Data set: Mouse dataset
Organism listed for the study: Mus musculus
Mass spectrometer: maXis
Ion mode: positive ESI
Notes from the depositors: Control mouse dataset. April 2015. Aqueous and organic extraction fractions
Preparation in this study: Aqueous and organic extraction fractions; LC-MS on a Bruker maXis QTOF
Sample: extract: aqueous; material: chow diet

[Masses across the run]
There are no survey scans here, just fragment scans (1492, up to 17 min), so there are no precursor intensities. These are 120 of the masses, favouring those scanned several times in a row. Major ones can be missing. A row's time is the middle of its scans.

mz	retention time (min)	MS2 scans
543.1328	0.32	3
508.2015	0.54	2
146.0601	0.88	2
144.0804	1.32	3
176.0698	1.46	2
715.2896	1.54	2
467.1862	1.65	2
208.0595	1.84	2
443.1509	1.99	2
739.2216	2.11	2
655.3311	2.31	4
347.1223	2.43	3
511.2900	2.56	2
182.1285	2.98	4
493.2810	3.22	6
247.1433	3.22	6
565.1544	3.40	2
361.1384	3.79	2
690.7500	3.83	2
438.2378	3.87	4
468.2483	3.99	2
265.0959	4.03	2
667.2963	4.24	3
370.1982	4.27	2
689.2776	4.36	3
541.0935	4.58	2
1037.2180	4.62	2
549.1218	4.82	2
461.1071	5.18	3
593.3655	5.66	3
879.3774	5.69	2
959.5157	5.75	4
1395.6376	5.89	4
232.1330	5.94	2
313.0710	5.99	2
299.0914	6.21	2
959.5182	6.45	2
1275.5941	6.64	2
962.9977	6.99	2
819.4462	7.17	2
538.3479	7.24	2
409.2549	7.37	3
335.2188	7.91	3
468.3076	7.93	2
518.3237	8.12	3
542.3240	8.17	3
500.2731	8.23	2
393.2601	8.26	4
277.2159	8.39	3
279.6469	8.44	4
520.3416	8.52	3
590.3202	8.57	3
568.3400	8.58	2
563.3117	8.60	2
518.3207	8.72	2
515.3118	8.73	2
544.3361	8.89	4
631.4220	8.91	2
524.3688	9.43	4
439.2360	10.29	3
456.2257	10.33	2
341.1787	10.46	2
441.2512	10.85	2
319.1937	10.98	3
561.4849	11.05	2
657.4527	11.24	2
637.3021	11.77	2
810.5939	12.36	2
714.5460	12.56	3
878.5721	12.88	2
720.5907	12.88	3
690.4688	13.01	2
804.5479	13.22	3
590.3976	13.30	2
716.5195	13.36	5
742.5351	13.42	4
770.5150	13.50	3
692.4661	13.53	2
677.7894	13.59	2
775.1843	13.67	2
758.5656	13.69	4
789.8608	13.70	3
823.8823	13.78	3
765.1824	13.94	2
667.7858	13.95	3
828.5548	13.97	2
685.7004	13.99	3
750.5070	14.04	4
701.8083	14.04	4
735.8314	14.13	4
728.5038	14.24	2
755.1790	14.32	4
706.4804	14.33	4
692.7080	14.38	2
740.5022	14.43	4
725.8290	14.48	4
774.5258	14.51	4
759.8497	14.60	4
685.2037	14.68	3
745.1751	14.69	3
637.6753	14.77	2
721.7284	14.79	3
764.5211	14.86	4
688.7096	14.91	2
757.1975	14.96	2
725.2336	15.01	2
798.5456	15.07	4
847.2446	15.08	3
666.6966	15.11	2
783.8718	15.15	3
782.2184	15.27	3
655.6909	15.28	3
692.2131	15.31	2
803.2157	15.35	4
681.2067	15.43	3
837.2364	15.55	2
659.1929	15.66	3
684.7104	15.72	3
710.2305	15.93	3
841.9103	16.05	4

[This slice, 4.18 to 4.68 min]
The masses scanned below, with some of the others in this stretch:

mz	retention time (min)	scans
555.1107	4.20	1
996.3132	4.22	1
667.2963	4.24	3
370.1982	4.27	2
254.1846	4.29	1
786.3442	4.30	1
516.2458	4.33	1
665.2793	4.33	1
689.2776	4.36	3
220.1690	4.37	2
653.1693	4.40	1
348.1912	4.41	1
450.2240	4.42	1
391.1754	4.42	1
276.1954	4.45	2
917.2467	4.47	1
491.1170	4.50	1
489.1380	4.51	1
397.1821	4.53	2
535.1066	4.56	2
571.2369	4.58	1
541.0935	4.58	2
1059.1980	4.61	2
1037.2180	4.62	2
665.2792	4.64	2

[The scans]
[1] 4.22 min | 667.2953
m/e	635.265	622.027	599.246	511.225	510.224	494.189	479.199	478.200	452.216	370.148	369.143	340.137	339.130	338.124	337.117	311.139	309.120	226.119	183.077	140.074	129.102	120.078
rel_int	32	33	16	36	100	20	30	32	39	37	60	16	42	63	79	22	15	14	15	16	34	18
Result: Likely formula C34H42N4O10 ([M+H]+, ion C34H43N4O10+).
Fragment ions:
- 635.265 C33H39N4O9+ loss of CH4O
- 599.246 C33H35N4O7+
- 494.189 C26H28N3O7+
- 479.199 C23H31N2O9+
- 478.200 C31H28NO4+
- 452.216 C25H30N3O5+
- 370.148 C17H24NO8+
- 369.143 C20H21N2O5+
- 340.137 C16H22NO7+
- 337.117 C19H17N2O4+
- 311.139 C18H19N2O3+
- 226.119 C10H16N3O3+
- 183.077 C8H11N2O3+
- 129.102 C6H13N2O+
Ranked candidates for C34H42N4O10 [M+H]+:
- COC(=O)C1C(=O)c2c([nH]c(CC3NC(=O)C(C)=C3CCO)c2C)C1c1[nH]c(CC2NC(=O)C(C(O)CO)=C2C)c(C)c1CCC(=O)O (in silico): 0.16
- none of these: 0.84

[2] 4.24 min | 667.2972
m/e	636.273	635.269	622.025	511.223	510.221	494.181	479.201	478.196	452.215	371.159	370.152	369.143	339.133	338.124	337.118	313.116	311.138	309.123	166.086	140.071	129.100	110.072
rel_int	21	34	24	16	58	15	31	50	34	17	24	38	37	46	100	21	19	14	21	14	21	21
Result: Likely formula C34H42N4O10 ([M+H]+, ion C34H43N4O10+). Class: Tetrapyrroles and derivatives.
Fragment ions:
- 636.273 C33H40N4O9+•
- 635.269 C33H39N4O9+ loss of CH4O
- 510.221 C27H32N3O7+
- 494.181 C27H28NO8+
- 478.196 C26H28N3O6+
- 452.215 C25H30N3O5+
- 371.159 C20H23N2O5+
- 370.152 C23H20N3O2+
- 369.143 C20H21N2O5+
- 339.133 C19H19N2O4+
- 338.124 C16H20NO7+
- 337.118 C19H17N2O4+
- 313.116 C17H17N2O4+
- 311.138 C18H19N2O3+
- 309.123 C18H17N2O3+
- 166.086 C9H12NO2+
- 140.071 C7H10NO2+
- 110.072 C5H8N3+
Ranked candidates for C34H42N4O10 [M+H]+:
- COC(=O)C1C(=O)c2c([nH]c(CC3NC(=O)C(C)=C3CCO)c2C)C1c1[nH]c(CC2NC(=O)C(C(O)CO)=C2C)c(C)c1CCC(=O)O (in silico): 0.16
- none of these: 0.84

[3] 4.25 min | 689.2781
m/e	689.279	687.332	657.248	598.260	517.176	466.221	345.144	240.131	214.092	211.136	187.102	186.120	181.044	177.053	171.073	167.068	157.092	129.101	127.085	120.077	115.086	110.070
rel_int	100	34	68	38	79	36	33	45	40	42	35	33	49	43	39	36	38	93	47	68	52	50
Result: Likely formula C34H42N4O10 ([M+Na]+, ion C34H42N4NaO10+). Class: Tetrapyrroles and derivatives. This ion alone may not settle the call.
Fragment ions:
- 689.279 precursor
- 657.248 C33H38N4NaO9+ loss of CH4O
- 240.131 C9H19N3NaO3+
- 214.092 C6H16NO7+
- 211.136 C15H17N+•
- 186.120 C6H17N3NaO2+
- 181.044 C4H9N2O6+
- 177.053 C10H9O3+
- 129.101 C6H13N2O+
- 127.085 C6H11N2O+
- 115.086 C5H11N2O+

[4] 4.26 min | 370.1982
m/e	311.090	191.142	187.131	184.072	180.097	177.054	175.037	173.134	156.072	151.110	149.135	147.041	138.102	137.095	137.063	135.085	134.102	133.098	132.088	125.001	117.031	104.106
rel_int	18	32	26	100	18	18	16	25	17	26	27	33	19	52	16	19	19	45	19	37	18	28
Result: Fragments with one fitting formula: 104.106 C5H14NO+. Possible markers: 104.106 (choline).

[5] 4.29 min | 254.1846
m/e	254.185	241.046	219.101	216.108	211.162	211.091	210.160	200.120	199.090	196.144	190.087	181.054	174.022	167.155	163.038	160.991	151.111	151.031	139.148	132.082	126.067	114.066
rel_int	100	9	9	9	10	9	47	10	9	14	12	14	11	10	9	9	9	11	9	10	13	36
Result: Fragments with one fitting formula: 139.148 C10H19+.

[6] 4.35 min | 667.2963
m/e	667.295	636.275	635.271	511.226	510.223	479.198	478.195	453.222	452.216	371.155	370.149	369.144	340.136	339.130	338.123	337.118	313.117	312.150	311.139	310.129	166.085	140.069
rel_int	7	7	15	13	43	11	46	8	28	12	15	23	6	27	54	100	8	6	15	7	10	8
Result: Likely formula C34H42N4O10 ([M+H]+, ion C34H43N4O10+).
Fragment ions:
- 667.295 precursor
- 635.271 C33H39N4O9+ loss of CH4O
- 478.195 C26H28N3O6+
- 452.216 C25H30N3O5+
- 371.155 C15H23N4O7+
- 370.149 C17H24NO8+
- 369.144 C20H21N2O5+
- 338.123 C16H20NO7+
- 337.118 C19H17N2O4+
- 313.117 C17H17N2O4+
- 311.139 C18H19N2O3+
- 310.129 C15H20NO6+
- 166.085 C9H12NO2+
- 140.069 C7H10NO2+
Ranked candidates for C34H42N4O10 [M+H]+:
- COC(=O)C1C(=O)c2c([nH]c(CC3NC(=O)C(C)=C3CCO)c2C)C1c1[nH]c(CC2NC(=O)C(C(O)CO)=C2C)c(C)c1CCC(=O)O (in silico): 0.16
- none of these: 0.84

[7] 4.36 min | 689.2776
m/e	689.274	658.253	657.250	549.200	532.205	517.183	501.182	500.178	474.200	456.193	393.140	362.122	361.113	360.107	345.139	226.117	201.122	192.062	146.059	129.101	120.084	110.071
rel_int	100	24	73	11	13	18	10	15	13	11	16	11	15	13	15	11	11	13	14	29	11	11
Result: Likely formula C34H42N4O10 ([M+Na]+, ion C34H42N4NaO10+). Class: Tetrapyrroles and derivatives. This ion alone may not settle the call.
Fragment ions:
- 689.274 precursor
- 657.250 C33H38N4NaO9+ loss of CH4O
- 201.122 C9H17N2O3+
- 146.059 C9H8NO+
- 129.101 C6H13N2O+
- 110.071 C5H8N3+

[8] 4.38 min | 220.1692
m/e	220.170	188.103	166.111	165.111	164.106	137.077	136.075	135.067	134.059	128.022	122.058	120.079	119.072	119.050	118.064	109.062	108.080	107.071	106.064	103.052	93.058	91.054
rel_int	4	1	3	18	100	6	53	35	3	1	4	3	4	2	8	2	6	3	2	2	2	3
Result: Tentatively 6-Ethoxy-2,3,4-trimethyl-1,2,3,4-tetrahydroquinoline, CCOc1ccc2c(c1)C(C)CC(C)(C)N2 (C14H21NO, [M+H]+). Class: Quinolines and derivatives.
Fragment ions:
- 220.170 precursor
- 164.106 C10H14NO+ loss of C4H8
- 136.075 C8H10NO+ loss of C6H12
- 135.067 C8H9NO+•
- 118.064 C8H8N+
- 108.080 C7H10N+
Ranked candidates for C14H21NO [M+H]+:
- 6-Ethoxy-2,3,4-trimethyl-1,2,3,4-tetrahydroquinoline, CCOc1ccc2c(c1)C(C)CC(C)(C)N2: 0.57
- 8-ethoxy-2,2,4-trimethyl-3,4-dihydro-1H-quinoline, CCOc1cccc2c1NC(C)(C)CC2C: 0.22
- 7-ethoxy-2,2,4-trimethyl-3,4-dihydro-1H-quinoline, CCOc1ccc2c(c1)NC(C)(C)CC2C: 0.05
- 7-ethoxy-1,1,3-trimethyl-2,3-dihydroinden-4-amine, CCOc1ccc(N)c2c1C(C)(C)CC2C: 0.04
- none of these: 0.12

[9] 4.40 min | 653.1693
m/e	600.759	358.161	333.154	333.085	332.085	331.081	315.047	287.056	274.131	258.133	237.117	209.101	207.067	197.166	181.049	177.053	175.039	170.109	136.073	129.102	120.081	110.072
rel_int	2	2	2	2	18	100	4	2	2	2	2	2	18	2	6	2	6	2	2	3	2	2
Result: Composition C29H33O17+; not identified further.
Fragment ions:
- 331.081 C17H15O7+
- 181.049 C9H9O4+
- 175.039 C10H7O3+

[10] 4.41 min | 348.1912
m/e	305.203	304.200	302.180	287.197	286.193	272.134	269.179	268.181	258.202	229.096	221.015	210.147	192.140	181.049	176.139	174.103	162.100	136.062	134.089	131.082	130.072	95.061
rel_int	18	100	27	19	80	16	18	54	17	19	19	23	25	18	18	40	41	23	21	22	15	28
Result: Best ion formula, uncertain: C18H26N3O4+.

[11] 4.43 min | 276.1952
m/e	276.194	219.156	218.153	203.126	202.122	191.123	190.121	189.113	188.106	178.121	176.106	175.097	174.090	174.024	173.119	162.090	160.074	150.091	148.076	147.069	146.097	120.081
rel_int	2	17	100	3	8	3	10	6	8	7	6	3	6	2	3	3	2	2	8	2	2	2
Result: Likely formula C17H25NO2 ([M+H]+, ion C17H26NO2+).
Fragment ions:
- 276.194 precursor
- 218.153 C14H20NO+ loss of C3H6O
- 202.122 C13H16NO+ loss of C4H10O
- 190.121 C12H16NO+ loss of C5H10O
- 188.106 C12H14NO+ loss of C5H12O
- 178.121 C11H16NO+ loss of C6H10O
- 176.106 C11H14NO+
- 174.090 C11H12NO+
- 148.076 C9H10NO+

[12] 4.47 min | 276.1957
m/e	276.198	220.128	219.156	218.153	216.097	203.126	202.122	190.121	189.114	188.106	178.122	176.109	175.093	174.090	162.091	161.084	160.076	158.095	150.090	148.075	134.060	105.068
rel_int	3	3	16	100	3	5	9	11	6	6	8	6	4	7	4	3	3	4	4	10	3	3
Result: Likely formula C17H25NO2 ([M+H]+, ion C17H26NO2+).
Fragment ions:
- 276.198 precursor
- 218.153 C14H20NO+ loss of C3H6O
- 202.122 C13H16NO+ loss of C4H10O
- 190.121 C12H16NO+ loss of C5H10O
- 188.106 C12H14NO+ loss of C5H12O
- 178.122 C11H16NO+ loss of C6H10O
- 174.090 C11H12NO+
- 148.075 C9H10NO+

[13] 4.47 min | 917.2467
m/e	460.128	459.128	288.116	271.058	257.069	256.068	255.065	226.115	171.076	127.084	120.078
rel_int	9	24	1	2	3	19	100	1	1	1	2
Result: Composition C46H45O20+; not identified further.
Fragment ions:
- 459.128 C23H23O10+
- 255.065 C15H11O4+

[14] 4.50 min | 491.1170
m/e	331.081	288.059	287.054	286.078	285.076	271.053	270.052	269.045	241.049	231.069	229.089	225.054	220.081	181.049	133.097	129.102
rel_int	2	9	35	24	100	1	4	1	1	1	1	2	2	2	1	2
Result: Composition C23H23O12+; not identified further.
Fragment ions:
- 287.054 C15H11O6+
- 285.076 C16H13O5+

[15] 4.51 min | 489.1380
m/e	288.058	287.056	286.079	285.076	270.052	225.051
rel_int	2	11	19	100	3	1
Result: Likely formula C24H24O11 ([M+H]+, ion C24H25O11+).
Fragment ions:
- 287.056 C15H11O6+
- 285.076 C16H13O5+
Ranked candidates for C24H24O11 [M+H]+:
- Acetylglycitin, COc1cc2c(=O)c(-c3ccc(O)cc3)coc2cc1OC1OC(COC(C)=O)C(O)C(O)C1O: 0.09
- COc1ccc(-c2cc(=O)c3c(O)cc(OC4OC(COC(C)=O)C(O)C(O)C4O)cc3o2)cc1: 0.05
- none of these: 0.86

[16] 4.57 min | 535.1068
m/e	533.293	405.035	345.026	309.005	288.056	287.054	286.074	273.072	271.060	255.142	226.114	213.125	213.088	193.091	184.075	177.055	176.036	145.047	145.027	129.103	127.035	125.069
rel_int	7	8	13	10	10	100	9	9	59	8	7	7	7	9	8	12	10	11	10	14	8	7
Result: Fragments with one fitting formula: 129.103 C6H13N2O+.

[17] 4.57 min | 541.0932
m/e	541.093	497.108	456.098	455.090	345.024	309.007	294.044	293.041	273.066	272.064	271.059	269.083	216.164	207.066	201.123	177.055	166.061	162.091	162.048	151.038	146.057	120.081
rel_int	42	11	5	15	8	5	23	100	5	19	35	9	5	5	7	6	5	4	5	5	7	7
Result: [M+Na]+ of C24H22O13; probably Malonylgenistin, O=C(O)CC(=O)OCC1OC(Oc2cc(O)c3c(=O)c(-c4ccc(O)cc4)coc3c2)C(O)C(O)C1O or a near isomer.
Fragment ions:
- 541.093 precursor
- 455.090 C21H20NaO10+ loss of C3H2O3
- 345.024 C16H9O9+
- 272.064 C13H13NaO5+•
- 271.059 C15H11O5+
- 177.055 C10H9O3+
- 151.038 C8H7O3+
Ranked candidates for C24H22O13 [M+Na]+:
- Malonylgenistin, O=C(O)CC(=O)OCC1OC(Oc2cc(O)c3c(=O)c(-c4ccc(O)cc4)coc3c2)C(O)C(O)C1O: 0.22
- O=C(O)CC(=O)OCC1OC(Oc2cc(O)c3c(=O)cc(-c4ccc(O)cc4)oc3c2)C(O)C(O)C1O: 0.16
- none of these: 0.62

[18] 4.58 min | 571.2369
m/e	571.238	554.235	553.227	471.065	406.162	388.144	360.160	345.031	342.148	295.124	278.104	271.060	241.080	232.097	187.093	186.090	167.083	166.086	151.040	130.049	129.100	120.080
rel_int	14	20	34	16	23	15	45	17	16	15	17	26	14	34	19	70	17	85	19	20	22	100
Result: Likely formula C28H34N4O9 ([M+H]+, ion C28H35N4O9+).
Fragment ions:
- 571.238 precursor
- 554.235 C28H34N4O8+•
- 553.227 C28H33N4O8+ loss of H2O
- 388.144 C16H24N2O9+•
- 360.160 C23H22NO3+
- 278.104 C17H14N2O2+•
- 241.080 C10H13N2O5+
- 232.097 C13H14NO3+
- 186.090 C12H12NO+
- 166.086 C9H12NO2+
- 151.040 C8H7O3+
- 130.049 C5H8NO3+
- 120.080 C8H10N+

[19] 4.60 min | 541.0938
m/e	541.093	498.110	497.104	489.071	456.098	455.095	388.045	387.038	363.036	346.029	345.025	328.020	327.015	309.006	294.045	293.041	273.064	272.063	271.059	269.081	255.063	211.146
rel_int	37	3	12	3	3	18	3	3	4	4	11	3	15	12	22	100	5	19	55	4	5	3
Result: [M+Na]+ of C24H22O13; probably Malonylgenistin, O=C(O)CC(=O)OCC1OC(Oc2cc(O)c3c(=O)c(-c4ccc(O)cc4)coc3c2)C(O)C(O)C1O or a near isomer.
Fragment ions:
- 541.093 precursor
- 497.104 C23H22NaO11+ loss of CO2
- 345.025 C16H9O9+
- 293.041 C15H10NaO5+
- 271.059 C15H11O5+
Ranked candidates for C24H22O13 [M+Na]+:
- Malonylgenistin, O=C(O)CC(=O)OCC1OC(Oc2cc(O)c3c(=O)c(-c4ccc(O)cc4)coc3c2)C(O)C(O)C1O: 0.22
- O=C(O)CC(=O)OCC1OC(Oc2cc(O)c3c(=O)cc(-c4ccc(O)cc4)oc3c2)C(O)C(O)C1O: 0.16
- none of these: 0.62

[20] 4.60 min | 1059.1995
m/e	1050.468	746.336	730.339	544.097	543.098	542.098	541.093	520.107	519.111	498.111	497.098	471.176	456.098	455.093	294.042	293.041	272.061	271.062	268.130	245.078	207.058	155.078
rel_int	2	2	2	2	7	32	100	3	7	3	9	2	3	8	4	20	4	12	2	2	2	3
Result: Appears at about the same time as scan 17, and together they fit one molecule, C24H22O13, as [M+Na]+ there and [2M+Na]+ here. That would make the ion C48H44NaO26+.

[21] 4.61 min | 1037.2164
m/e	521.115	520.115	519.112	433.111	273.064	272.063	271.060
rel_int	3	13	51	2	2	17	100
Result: Elutes with scan 17, and the two masses fit one molecule, C24H22O13, as [M+Na]+ there and [2M+H]+ here. The ion is then C48H45O26+.
Fragment ions:
- 271.060 C15H11O5+

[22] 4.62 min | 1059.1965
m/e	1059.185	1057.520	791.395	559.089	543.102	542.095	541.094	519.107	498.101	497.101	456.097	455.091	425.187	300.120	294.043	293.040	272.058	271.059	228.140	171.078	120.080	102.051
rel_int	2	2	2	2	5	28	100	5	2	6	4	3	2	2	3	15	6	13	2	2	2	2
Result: Appears at about the same time as scan 17, and the two masses fit one molecule, C24H22O13, as [M+Na]+ there and [2M+Na]+ here. The ion is then C48H44NaO26+.

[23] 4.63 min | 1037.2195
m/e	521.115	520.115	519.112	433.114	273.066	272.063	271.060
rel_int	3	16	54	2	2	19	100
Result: Elutes with scan 17, and the two masses fit one molecule, C24H22O13, as [M+Na]+ there and [2M+H]+ here. That would make the ion C48H45O26+.
Fragment ions:
- 271.060 C15H11O5+

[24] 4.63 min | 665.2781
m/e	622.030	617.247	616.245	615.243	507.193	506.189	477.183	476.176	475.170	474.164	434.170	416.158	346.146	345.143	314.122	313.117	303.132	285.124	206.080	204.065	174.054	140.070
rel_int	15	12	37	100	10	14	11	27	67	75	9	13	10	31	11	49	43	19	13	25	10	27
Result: Best ion formula, uncertain: C34H41N4O10+.
Fragment ions:
- 615.243 C33H35N4O8+
- 506.189 C27H28N3O7+
- 477.183 C23H29N2O9+
- 474.164 C26H24N3O6+
- 434.170 C24H24N3O5+
- 416.158 C24H22N3O4+
- 345.143 C18H21N2O5+
- 313.117 C17H17N2O4+
- 303.132 C16H19N2O4+
- 285.124 C16H17N2O3+
- 206.080 C11H12NO3+
- 204.065 C11H10NO3+
- 174.054 C10H8NO2+
- 140.070 C7H10NO2+

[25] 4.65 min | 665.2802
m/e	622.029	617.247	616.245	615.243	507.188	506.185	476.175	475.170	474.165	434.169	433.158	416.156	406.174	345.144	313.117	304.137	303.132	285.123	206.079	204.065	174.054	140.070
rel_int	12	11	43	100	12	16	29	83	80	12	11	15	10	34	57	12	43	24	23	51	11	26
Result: Likely formula C34H40N4O10 ([M+H]+, ion C34H41N4O10+).
Fragment ions:
- 615.243 C33H35N4O8+
- 434.169 C24H24N3O5+
- 406.174 C23H24N3O4+
- 345.144 C18H21N2O5+
- 313.117 C17H17N2O4+
- 303.132 C16H19N2O4+
- 285.123 C16H17N2O3+
- 204.065 C11H10NO3+
- 174.054 C10H8NO2+
- 140.070 C7H10NO2+

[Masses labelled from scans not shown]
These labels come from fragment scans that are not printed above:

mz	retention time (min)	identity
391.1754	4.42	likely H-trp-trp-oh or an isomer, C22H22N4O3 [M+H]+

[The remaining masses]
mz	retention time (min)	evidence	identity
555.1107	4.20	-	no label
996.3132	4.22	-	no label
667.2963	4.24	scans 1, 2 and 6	probably C34H42N4O10 [M+H]+
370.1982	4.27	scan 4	no label
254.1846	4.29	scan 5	no label
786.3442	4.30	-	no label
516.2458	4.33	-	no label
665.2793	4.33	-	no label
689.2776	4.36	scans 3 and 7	probably C34H42N4O10 [M+Na]+
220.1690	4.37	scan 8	tentatively 6-Ethoxy-2,3,4-trimethyl-1,2,3,4-tetrahydroquinoline, C14H21NO [M+H]+, usually a lab contaminant
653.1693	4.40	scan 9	C29H33O17+
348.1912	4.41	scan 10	tentatively C18H26N3O4+
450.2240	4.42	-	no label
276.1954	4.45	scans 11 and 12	probably C17H25NO2 [M+H]+
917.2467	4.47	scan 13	C46H45O20+
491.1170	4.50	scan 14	C23H23O12+
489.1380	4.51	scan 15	probably C24H24O11 [M+H]+
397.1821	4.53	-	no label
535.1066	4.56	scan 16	no label
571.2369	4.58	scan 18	probably C28H34N4O9 [M+H]+
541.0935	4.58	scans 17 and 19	likely Malonylgenistin or an isomer, C24H22O13 [M+Na]+
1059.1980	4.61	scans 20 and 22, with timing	probably [2M+Na]+ of the molecule that gives 541.0935 (likely Malonylgenistin or an isomer)
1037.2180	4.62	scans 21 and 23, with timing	probably [2M+H]+ of the molecule that gives 541.0935 (likely Malonylgenistin or an isomer)
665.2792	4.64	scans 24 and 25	probably C34H40N4O10 [M+H]+

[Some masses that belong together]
- At 4.58 min, 3 masses probably come from one molecule, likely Malonylgenistin or an isomer (C24H22O13): 541.0935 [M+Na]+, 1037.2180 [2M+H]+ and 1059.1980 [2M+Na]+.